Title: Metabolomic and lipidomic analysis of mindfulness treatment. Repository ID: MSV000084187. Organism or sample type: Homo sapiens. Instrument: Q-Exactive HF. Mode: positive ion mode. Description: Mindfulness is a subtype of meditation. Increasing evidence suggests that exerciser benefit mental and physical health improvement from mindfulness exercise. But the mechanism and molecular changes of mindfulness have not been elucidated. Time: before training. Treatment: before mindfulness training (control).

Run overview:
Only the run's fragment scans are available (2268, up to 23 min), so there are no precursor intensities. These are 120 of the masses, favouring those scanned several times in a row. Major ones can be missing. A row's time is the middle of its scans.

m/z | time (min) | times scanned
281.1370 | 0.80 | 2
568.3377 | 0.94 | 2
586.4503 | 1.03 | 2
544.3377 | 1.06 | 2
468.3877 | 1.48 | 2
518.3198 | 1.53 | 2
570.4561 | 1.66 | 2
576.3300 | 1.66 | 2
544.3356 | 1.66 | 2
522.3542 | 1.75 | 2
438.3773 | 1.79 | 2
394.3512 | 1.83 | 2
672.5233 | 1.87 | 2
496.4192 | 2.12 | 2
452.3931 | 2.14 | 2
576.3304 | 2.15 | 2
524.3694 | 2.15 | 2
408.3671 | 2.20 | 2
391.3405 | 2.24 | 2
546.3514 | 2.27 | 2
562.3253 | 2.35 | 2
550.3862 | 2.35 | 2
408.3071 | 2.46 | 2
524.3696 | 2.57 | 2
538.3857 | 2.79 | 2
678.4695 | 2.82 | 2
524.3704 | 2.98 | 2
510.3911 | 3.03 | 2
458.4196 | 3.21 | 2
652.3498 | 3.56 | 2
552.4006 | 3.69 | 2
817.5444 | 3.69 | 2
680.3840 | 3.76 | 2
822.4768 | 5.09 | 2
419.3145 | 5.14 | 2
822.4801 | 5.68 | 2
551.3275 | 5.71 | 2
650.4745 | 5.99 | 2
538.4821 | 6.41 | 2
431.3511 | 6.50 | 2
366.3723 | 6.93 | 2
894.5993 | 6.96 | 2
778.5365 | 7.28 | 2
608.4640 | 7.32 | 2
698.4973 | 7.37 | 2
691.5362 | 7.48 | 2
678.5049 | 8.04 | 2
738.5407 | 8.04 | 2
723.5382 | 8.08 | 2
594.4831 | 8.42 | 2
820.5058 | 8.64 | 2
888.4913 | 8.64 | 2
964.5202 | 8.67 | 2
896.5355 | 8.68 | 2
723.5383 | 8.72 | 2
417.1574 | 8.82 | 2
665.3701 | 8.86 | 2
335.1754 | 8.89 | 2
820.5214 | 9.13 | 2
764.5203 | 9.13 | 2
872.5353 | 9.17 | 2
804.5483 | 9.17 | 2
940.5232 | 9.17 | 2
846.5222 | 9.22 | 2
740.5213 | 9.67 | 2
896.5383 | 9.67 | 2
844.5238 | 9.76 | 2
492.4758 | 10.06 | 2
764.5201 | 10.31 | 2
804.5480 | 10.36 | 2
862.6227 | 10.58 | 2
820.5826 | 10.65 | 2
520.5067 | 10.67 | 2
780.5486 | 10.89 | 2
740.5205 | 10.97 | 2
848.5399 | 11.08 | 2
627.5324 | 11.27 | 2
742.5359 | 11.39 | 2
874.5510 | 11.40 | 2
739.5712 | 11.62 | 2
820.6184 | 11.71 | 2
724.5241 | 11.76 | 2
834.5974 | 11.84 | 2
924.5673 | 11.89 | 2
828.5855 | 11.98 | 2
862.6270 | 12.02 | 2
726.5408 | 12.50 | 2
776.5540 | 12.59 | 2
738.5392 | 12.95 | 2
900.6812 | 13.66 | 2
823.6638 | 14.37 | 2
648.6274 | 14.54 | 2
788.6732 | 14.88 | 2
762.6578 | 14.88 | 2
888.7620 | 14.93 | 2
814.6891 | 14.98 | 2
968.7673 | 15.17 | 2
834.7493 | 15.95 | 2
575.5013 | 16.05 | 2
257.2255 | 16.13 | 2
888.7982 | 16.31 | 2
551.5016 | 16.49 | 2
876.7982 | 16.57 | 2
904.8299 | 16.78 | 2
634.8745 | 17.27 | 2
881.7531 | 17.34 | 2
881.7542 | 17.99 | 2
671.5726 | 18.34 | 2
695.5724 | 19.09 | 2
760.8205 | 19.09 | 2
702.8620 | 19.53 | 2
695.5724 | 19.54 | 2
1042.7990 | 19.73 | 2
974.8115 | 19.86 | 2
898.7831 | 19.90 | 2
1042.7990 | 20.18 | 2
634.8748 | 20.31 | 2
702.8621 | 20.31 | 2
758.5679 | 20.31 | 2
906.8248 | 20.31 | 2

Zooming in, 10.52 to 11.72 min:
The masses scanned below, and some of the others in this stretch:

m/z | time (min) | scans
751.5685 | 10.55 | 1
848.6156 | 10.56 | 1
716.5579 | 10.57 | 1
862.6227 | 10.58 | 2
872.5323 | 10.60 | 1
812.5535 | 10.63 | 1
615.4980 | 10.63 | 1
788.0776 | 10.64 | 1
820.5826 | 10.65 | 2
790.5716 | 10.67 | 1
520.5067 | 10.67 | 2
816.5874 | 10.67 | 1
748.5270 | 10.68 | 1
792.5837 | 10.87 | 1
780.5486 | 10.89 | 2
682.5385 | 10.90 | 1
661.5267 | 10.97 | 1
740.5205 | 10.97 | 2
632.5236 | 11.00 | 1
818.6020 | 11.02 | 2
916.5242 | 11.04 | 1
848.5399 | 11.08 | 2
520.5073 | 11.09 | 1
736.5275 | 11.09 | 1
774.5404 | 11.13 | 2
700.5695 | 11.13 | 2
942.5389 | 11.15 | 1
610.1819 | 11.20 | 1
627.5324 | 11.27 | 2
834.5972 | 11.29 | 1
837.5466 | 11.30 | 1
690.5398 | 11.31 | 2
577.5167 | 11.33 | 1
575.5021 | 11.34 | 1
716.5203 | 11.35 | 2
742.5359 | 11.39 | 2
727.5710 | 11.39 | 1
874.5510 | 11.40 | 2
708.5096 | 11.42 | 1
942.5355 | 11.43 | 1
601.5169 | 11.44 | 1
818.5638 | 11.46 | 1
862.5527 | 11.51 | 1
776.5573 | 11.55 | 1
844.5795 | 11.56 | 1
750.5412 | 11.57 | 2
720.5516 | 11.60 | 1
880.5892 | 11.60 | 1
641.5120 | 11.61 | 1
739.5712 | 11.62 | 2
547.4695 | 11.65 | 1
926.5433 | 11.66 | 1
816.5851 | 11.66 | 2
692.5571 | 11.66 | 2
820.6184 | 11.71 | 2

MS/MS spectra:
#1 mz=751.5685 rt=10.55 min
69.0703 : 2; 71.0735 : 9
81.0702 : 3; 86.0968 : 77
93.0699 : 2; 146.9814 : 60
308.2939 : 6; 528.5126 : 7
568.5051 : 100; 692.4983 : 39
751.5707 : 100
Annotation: C41H81N2NaO6P+; most likely C41H81N2O6P as [M+Na]+. No structure assigned. (p = 0.97).
Assigned peaks:
  751.5707: C41H81N2NaO6P+ (precursor)
  692.4983: C38H72NNaO6P+ (loss of C3H9N)
  568.5051: C36H67NNaO2+
  146.9814: C2H5NaO4P+
  86.0968: C5H12N+

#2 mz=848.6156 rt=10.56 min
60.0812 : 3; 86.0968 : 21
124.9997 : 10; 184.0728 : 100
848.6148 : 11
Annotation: Ion formula C49H87NO8P+; adduct and structure open. (p = 0.99). Likely class: Glycerophospholipids.
Assigned peaks:
  848.6148: C49H87NO8P+ (precursor)
  184.0728: C5H15NO4P+
  124.9997: C2H6O4P+
  86.0968: C5H12N+

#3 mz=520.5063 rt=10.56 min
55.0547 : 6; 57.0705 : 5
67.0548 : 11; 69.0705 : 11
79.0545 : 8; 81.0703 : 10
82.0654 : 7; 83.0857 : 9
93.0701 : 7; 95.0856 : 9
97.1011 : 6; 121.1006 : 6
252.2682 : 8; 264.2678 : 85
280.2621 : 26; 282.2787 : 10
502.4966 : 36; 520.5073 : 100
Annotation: Level 3: Cer 18:1;O2/16:0 | C34H67NO3 | [M+H-H2O]+.
Assigned peaks:
  520.5073: C34H66NO2+ (precursor)
  282.2787: C18H36NO+
  264.2678: C18H34N+
  252.2682: C17H34N+
  121.1006: C9H13+
  97.1011: C7H13+
  95.0856: C7H11+
  93.0701: C7H9+
  83.0857: C6H11+
  82.0654: C5H8N+
  81.0703: C6H9+
  79.0545: C6H7+
  69.0705: C5H9+
  67.0548: C5H7+
  57.0705: C4H9+
  55.0547: C4H7+

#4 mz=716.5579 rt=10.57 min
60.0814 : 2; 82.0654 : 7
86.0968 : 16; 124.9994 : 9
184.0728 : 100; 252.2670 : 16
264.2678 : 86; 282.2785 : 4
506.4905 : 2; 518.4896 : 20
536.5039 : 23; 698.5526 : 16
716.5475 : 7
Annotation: ether phosphatidylcholine; PC O-32:2; C40H78NO7P; [M+H]+.
Assigned peaks:
  536.5039: C34H66NO3+
  264.2678: C18H34N+
  184.0728: C5H15NO4P+
  124.9994: C2H6O4P+
  86.0968: C5H12N+
  82.0654: C5H8N+

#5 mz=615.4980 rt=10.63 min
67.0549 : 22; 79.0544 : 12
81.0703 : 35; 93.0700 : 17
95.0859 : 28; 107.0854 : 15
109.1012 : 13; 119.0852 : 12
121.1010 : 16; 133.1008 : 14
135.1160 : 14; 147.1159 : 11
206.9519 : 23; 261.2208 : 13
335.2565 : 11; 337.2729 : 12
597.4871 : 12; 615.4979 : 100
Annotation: C39H67O5+; most likely C39H66O5 as [M+H]+. No structure assigned. (p = 0.94).
Assigned peaks:
  615.4979: C39H67O5+ (precursor)
  597.4871: C39H65O4+ (loss of H2O)
  337.2729: C21H37O3+
  261.2208: C18H29O+
  135.1160: C10H15+
  133.1008: C10H13+
  121.1010: C9H13+
  119.0852: C9H11+
  109.1012: C8H13+
  107.0854: C8H11+
  95.0859: C7H11+
  93.0700: C7H9+
  81.0703: C6H9+
  79.0544: C6H7+
  67.0549: C5H7+

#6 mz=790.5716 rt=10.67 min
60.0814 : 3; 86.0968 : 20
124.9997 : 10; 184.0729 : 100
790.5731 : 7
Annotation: ether phosphatidylcholine; PC O-38:7; C46H80NO7P; [M+H]+.
Assigned peaks:
  790.5731: C46H81NO7P+ (precursor)
  184.0729: C5H15NO4P+
  124.9997: C2H6O4P+
  86.0968: C5H12N+

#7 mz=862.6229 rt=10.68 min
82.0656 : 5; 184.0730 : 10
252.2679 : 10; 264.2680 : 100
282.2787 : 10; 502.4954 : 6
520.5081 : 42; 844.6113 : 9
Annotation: Lipid Hex2Cer 18:1;O2/16:0 (C46H87NO13, [M+H]+), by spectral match. Compound class: dihexosylceramide.
Assigned peaks:
  520.5081: C34H66NO2+
  282.2787: C18H36NO+
  264.2680: C18H34N+
  252.2679: C17H34N+

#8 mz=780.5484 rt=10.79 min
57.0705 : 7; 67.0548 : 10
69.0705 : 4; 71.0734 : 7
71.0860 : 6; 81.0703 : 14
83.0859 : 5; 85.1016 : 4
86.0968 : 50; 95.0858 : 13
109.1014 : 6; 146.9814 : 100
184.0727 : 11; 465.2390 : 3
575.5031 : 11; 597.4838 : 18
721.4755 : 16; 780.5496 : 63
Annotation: C42H80NNaO8P+; most likely C42H80NO8P as [M+Na]+. No structure assigned. (p = 0.90). Likely class: Glycerophospholipids.
Assigned peaks:
  780.5496: C42H80NNaO8P+ (precursor)
  146.9814: C2H5NaO4P+
  109.1014: C8H13+
  95.0858: C7H11+
  86.0968: C5H12N+
  83.0859: C6H11+
  81.0703: C6H9+
  71.0860: C5H11+
  67.0548: C5H7+
  57.0705: C4H9+

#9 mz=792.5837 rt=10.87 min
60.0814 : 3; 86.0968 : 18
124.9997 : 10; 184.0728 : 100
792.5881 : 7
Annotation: [M+H]+ of PC O-38:6, C46H82NO7P (rule-based lipid annotation).
Assigned peaks:
  792.5881: C46H83NO7P+ (precursor)
  184.0728: C5H15NO4P+
  124.9997: C2H6O4P+
  86.0968: C5H12N+

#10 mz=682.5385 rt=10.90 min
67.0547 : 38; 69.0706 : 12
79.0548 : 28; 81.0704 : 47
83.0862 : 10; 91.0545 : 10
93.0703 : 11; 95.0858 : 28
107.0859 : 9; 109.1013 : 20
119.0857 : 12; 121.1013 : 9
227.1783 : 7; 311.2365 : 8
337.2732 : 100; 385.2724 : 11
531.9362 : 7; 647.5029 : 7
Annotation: Level 3: DG 18:2_22:6 | C43H68O5 | [M+NH4]+.
Assigned peaks:
  647.5029: C43H67O4+ (loss of H2O + NH3)
  337.2732: C21H37O3+
  311.2365: C22H31O+
  121.1013: C9H13+
  119.0857: C9H11+
  109.1013: C8H13+
  107.0859: C8H11+
  95.0858: C7H11+
  93.0703: C7H9+
  91.0545: C7H7+
  83.0862: C6H11+
  81.0704: C6H9+
  79.0548: C6H7+
  69.0706: C5H9+
  67.0547: C5H7+

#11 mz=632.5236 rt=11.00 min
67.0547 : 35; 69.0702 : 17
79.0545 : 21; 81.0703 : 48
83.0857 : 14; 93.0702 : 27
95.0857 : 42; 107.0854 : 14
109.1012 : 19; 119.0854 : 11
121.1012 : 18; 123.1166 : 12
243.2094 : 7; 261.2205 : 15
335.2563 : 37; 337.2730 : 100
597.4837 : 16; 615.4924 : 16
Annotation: Tentative composition C39H70NO5+.
Assigned peaks:
  337.2730: C21H37O3+
  261.2205: C18H29O+
  123.1166: C9H15+
  121.1012: C9H13+
  119.0854: C9H11+
  109.1012: C8H13+
  107.0854: C8H11+
  95.0857: C7H11+
  93.0702: C7H9+
  83.0857: C6H11+
  81.0703: C6H9+
  79.0545: C6H7+
  69.0702: C5H9+
  67.0547: C5H7+

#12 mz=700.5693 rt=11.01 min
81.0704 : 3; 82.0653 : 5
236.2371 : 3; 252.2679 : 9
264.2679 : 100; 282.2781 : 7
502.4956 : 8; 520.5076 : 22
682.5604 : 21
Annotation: Level 3: HexCer 18:1;O2/16:0 | C40H77NO8 | [M+H]+.
Assigned peaks:
  682.5604: C40H76NO7+ (loss of H2O)
  520.5076: C34H66NO2+
  264.2679: C18H34N+
  252.2679: C17H34N+
  82.0653: C5H8N+

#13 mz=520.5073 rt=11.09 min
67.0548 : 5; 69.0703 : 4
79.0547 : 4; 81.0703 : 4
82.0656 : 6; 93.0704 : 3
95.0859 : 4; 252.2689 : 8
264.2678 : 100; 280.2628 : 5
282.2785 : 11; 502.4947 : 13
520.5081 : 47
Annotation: [M+H-H2O]+ of Cer 18:1;O2/16:0, C34H67NO3 (rule-based lipid annotation).
Assigned peaks:
  520.5081: C34H66NO2+ (precursor)
  282.2785: C18H36NO+
  280.2628: C18H34NO+
  264.2678: C18H34N+
  252.2689: C17H34N+
  82.0656: C5H8N+
  67.0548: C5H7+

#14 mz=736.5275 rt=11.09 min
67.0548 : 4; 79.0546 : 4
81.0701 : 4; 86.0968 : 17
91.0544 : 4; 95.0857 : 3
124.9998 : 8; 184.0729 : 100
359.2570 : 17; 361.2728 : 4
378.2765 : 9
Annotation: Lipid: PC O-34:6 (C42H74NO7P, [M+H]+).
Assigned peaks:
  378.2765: C19H41NO4P+
  359.2570: C23H35O3+
  184.0729: C5H15NO4P+
  124.9998: C2H6O4P+
  91.0544: C7H7+
  86.0968: C5H12N+
  81.0701: C6H9+
  79.0546: C6H7+
  67.0548: C5H7+

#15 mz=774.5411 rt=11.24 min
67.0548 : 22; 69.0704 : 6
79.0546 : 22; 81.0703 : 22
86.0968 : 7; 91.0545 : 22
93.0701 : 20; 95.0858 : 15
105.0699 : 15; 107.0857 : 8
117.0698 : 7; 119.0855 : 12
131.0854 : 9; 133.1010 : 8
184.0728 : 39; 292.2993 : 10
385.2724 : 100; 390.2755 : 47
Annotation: Ion formula C45H77NO7P+; adduct and structure open. (p = 1.00). Likely class: Glycerophospholipids.
Assigned peaks:
  390.2755: C20H41NO4P+
  385.2724: C18H42O6P+
  292.2993: C20H38N+
  184.0728: C5H15NO4P+
  133.1010: C10H13+
  131.0854: C10H11+
  119.0855: C9H11+
  117.0698: C9H9+
  107.0857: C8H11+
  105.0699: C8H9+
  95.0858: C7H11+
  93.0701: C7H9+
  91.0545: C7H7+
  86.0968: C5H12N+
  81.0703: C6H9+
  79.0546: C6H7+
  69.0704: C5H9+
  67.0548: C5H7+

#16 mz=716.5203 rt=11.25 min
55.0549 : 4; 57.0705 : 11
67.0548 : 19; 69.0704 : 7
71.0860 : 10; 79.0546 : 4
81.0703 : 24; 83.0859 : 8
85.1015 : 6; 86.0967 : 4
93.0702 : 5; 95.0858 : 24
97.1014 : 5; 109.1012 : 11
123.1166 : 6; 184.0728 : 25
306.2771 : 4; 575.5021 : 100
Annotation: Ion formula C39H75NO8P+; adduct and structure open. (p = 1.00).
Assigned peaks:
  575.5021: C37H67O4+
  184.0728: C5H15NO4P+
  123.1166: C9H15+
  109.1012: C8H13+
  97.1014: C7H13+
  95.0858: C7H11+
  93.0702: C7H9+
  85.1015: C6H13+
  83.0859: C6H11+
  81.0703: C6H9+
  71.0860: C5H11+
  69.0704: C5H9+
  67.0548: C5H7+
  57.0705: C4H9+

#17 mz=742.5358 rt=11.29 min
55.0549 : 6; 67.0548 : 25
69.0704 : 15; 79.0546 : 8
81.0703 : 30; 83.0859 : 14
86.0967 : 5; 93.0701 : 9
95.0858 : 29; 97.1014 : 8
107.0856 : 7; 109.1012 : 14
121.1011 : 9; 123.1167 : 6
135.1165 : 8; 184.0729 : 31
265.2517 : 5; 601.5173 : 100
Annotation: Ion formula C41H77NO8P+; adduct and structure open. (p = 1.00). Likely class: Glycerophospholipids.
Assigned peaks:
  601.5173: C39H69O4+
  184.0729: C5H15NO4P+
  135.1165: C10H15+
  123.1167: C9H15+
  121.1011: C9H13+
  109.1012: C8H13+
  107.0856: C8H11+
  97.1014: C7H13+
  95.0858: C7H11+
  93.0701: C7H9+
  86.0967: C5H12N+
  83.0859: C6H11+
  81.0703: C6H9+
  79.0546: C6H7+
  69.0704: C5H9+
  67.0548: C5H7+
  55.0549: C4H7+

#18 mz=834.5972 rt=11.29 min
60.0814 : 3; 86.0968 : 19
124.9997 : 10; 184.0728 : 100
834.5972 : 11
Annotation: phosphatidylcholine; PC 40:6; C48H84NO8P; [M+H]+.
Assigned peaks:
  834.5972: C48H85NO8P+ (precursor)
  184.0728: C5H15NO4P+
  124.9997: C2H6O4P+
  86.0968: C5H12N+

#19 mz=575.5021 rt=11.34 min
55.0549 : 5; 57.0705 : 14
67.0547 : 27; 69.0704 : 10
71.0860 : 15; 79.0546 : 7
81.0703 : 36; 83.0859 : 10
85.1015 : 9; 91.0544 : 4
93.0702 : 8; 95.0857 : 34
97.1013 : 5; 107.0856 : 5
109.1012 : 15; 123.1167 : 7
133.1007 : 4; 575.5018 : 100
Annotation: C37H67O4+; most likely C37H68O5 as [M+H-H2O]+. No structure assigned. (p = 0.95).
Assigned peaks:
  575.5018: C37H67O4+ (precursor)
  133.1007: C10H13+
  123.1167: C9H15+
  109.1012: C8H13+
  107.0856: C8H11+
  97.1013: C7H13+
  95.0857: C7H11+
  93.0702: C7H9+
  91.0544: C7H7+
  85.1015: C6H13+
  83.0859: C6H11+
  81.0703: C6H9+
  79.0546: C6H7+
  71.0860: C5H11+
  69.0704: C5H9+
  67.0547: C5H7+
  57.0705: C4H9+
  55.0549: C4H7+

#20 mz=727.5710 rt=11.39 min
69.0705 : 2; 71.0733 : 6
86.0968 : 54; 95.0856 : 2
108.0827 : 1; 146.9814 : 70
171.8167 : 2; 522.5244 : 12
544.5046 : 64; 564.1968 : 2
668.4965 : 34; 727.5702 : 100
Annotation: C39H81N2NaO6P+; most likely C39H81N2O6P as [M+Na]+. No structure assigned. (p = 0.91).
Assigned peaks:
  727.5702: C39H81N2NaO6P+ (precursor)
  544.5046: C34H67NNaO2+
  522.5244: C34H68NO2+
  146.9814: C2H5NaO4P+
  86.0968: C5H12N+

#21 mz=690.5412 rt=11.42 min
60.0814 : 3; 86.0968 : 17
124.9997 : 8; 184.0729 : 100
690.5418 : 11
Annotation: Ion formula C38H77NO7P+; adduct and structure open. (p = 0.99). Likely class: Glycerophospholipids.
Assigned peaks:
  690.5418: C38H77NO7P+ (precursor)
  184.0729: C5H15NO4P+
  124.9997: C2H6O4P+
  86.0968: C5H12N+

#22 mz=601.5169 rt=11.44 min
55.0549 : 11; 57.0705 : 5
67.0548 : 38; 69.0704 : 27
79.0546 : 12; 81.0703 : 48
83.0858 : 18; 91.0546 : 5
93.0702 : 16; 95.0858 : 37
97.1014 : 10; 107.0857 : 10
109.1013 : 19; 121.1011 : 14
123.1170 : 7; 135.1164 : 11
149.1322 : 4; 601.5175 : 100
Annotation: Ion formula C39H69O4+; adduct and structure open. (p = 0.99). Likely class: Glycerolipids.
Assigned peaks:
  601.5175: C39H69O4+ (precursor)
  149.1322: C11H17+
  135.1164: C10H15+
  123.1170: C9H15+
  121.1011: C9H13+
  109.1013: C8H13+
  107.0857: C8H11+
  97.1014: C7H13+
  95.0858: C7H11+
  93.0702: C7H9+
  91.0546: C7H7+
  83.0858: C6H11+
  81.0703: C6H9+
  79.0546: C6H7+
  69.0704: C5H9+
  67.0548: C5H7+
  57.0705: C4H9+
  55.0549: C4H7+

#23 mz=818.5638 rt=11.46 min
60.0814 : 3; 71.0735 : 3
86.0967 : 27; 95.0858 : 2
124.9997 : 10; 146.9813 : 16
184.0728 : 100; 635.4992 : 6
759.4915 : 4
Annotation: Ion formula C45H82NNaO8P+; adduct and structure open. (p = 0.97). Likely class: Glycerophospholipids.
Assigned peaks:
  146.9813: C2H5NaO4P+
  86.0967: C5H12N+

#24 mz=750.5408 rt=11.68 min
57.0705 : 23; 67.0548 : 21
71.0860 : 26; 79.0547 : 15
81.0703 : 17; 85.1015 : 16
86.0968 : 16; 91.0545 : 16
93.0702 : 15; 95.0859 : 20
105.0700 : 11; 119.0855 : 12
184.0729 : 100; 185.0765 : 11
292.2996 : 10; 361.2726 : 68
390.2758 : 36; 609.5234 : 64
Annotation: Ion formula C43H77NO7P+; adduct and structure open. (p = 1.00). Likely class: Glycerophospholipids.
Assigned peaks:
  390.2758: C20H41NO4P+
  361.2726: C23H37O3+
  292.2996: C20H38N+
  184.0729: C5H15NO4P+
  119.0855: C9H11+
  105.0700: C8H9+
  95.0859: C7H11+
  93.0702: C7H9+
  91.0545: C7H7+
  86.0968: C5H12N+
  85.1015: C6H13+
  81.0703: C6H9+
  79.0547: C6H7+
  71.0860: C5H11+
  67.0548: C5H7+
  57.0705: C4H9+

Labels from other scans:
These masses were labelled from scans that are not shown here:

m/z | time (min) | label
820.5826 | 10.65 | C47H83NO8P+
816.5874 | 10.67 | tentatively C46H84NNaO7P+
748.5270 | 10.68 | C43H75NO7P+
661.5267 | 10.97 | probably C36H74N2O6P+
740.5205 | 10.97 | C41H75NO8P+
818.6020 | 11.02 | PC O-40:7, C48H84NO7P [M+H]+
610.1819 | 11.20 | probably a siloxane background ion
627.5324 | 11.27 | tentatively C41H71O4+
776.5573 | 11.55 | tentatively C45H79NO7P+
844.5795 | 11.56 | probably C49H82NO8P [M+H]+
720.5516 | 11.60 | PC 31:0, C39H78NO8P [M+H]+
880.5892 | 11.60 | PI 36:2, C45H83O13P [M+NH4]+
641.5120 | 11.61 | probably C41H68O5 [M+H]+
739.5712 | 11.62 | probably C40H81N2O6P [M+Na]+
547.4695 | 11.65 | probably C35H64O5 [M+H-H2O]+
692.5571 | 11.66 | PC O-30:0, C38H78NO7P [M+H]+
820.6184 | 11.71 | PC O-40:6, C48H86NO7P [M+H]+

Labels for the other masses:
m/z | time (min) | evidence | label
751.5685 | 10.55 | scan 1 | probably C41H81N2O6P [M+Na]+
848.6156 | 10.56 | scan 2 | C49H87NO8P+
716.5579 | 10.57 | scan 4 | PC O-32:2, C40H78NO7P [M+H]+
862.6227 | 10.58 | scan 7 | putatively Hex2Cer 18:1;O2/16:0, C46H87NO13 [M+H]+
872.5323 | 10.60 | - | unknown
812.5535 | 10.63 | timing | probably [M+Na]+ of the molecule that gives 790.5716 (PC O-38:7)
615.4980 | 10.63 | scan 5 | probably C39H66O5 [M+H]+
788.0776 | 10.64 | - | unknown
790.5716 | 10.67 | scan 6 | PC O-38:7, C46H80NO7P [M+H]+
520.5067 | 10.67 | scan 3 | Cer 18:1;O2/16:0, C34H67NO3 [M+H-H2O]+
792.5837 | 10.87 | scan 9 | PC O-38:6, C46H82NO7P [M+H]+
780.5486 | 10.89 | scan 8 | probably C42H80NO8P [M+Na]+
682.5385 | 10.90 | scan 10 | DG 18:2_22:6, C43H68O5 [M+NH4]+
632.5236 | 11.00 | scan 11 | tentatively C39H70NO5+
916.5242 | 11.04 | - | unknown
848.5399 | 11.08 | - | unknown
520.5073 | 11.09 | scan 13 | Cer 18:1;O2/16:0, C34H67NO3 [M+H-H2O]+
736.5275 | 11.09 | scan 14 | PC O-34:6, C42H74NO7P [M+H]+
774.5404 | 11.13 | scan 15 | C45H77NO7P+
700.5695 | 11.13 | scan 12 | HexCer 18:1;O2/16:0, C40H77NO8 [M+H]+
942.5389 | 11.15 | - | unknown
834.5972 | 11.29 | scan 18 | PC 40:6, C48H84NO8P [M+H]+
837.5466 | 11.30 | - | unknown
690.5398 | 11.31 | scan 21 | C38H77NO7P+
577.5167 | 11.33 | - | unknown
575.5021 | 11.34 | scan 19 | probably C37H68O5 [M+H-H2O]+
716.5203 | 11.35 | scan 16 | C39H75NO8P+
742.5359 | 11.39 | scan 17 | C41H77NO8P+
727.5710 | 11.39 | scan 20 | probably C39H81N2O6P [M+Na]+
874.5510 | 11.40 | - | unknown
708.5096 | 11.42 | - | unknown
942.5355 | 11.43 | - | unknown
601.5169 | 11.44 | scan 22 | C39H69O4+
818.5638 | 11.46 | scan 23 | C45H82NNaO8P+
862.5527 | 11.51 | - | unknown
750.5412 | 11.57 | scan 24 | C43H77NO7P+
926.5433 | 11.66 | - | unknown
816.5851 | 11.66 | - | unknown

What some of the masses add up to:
- At 10.67 min, 2 masses probably come from one molecule, PC O-38:7 (C46H80NO7P): 790.5716 [M+H]+ and 812.5535 [M+Na]+.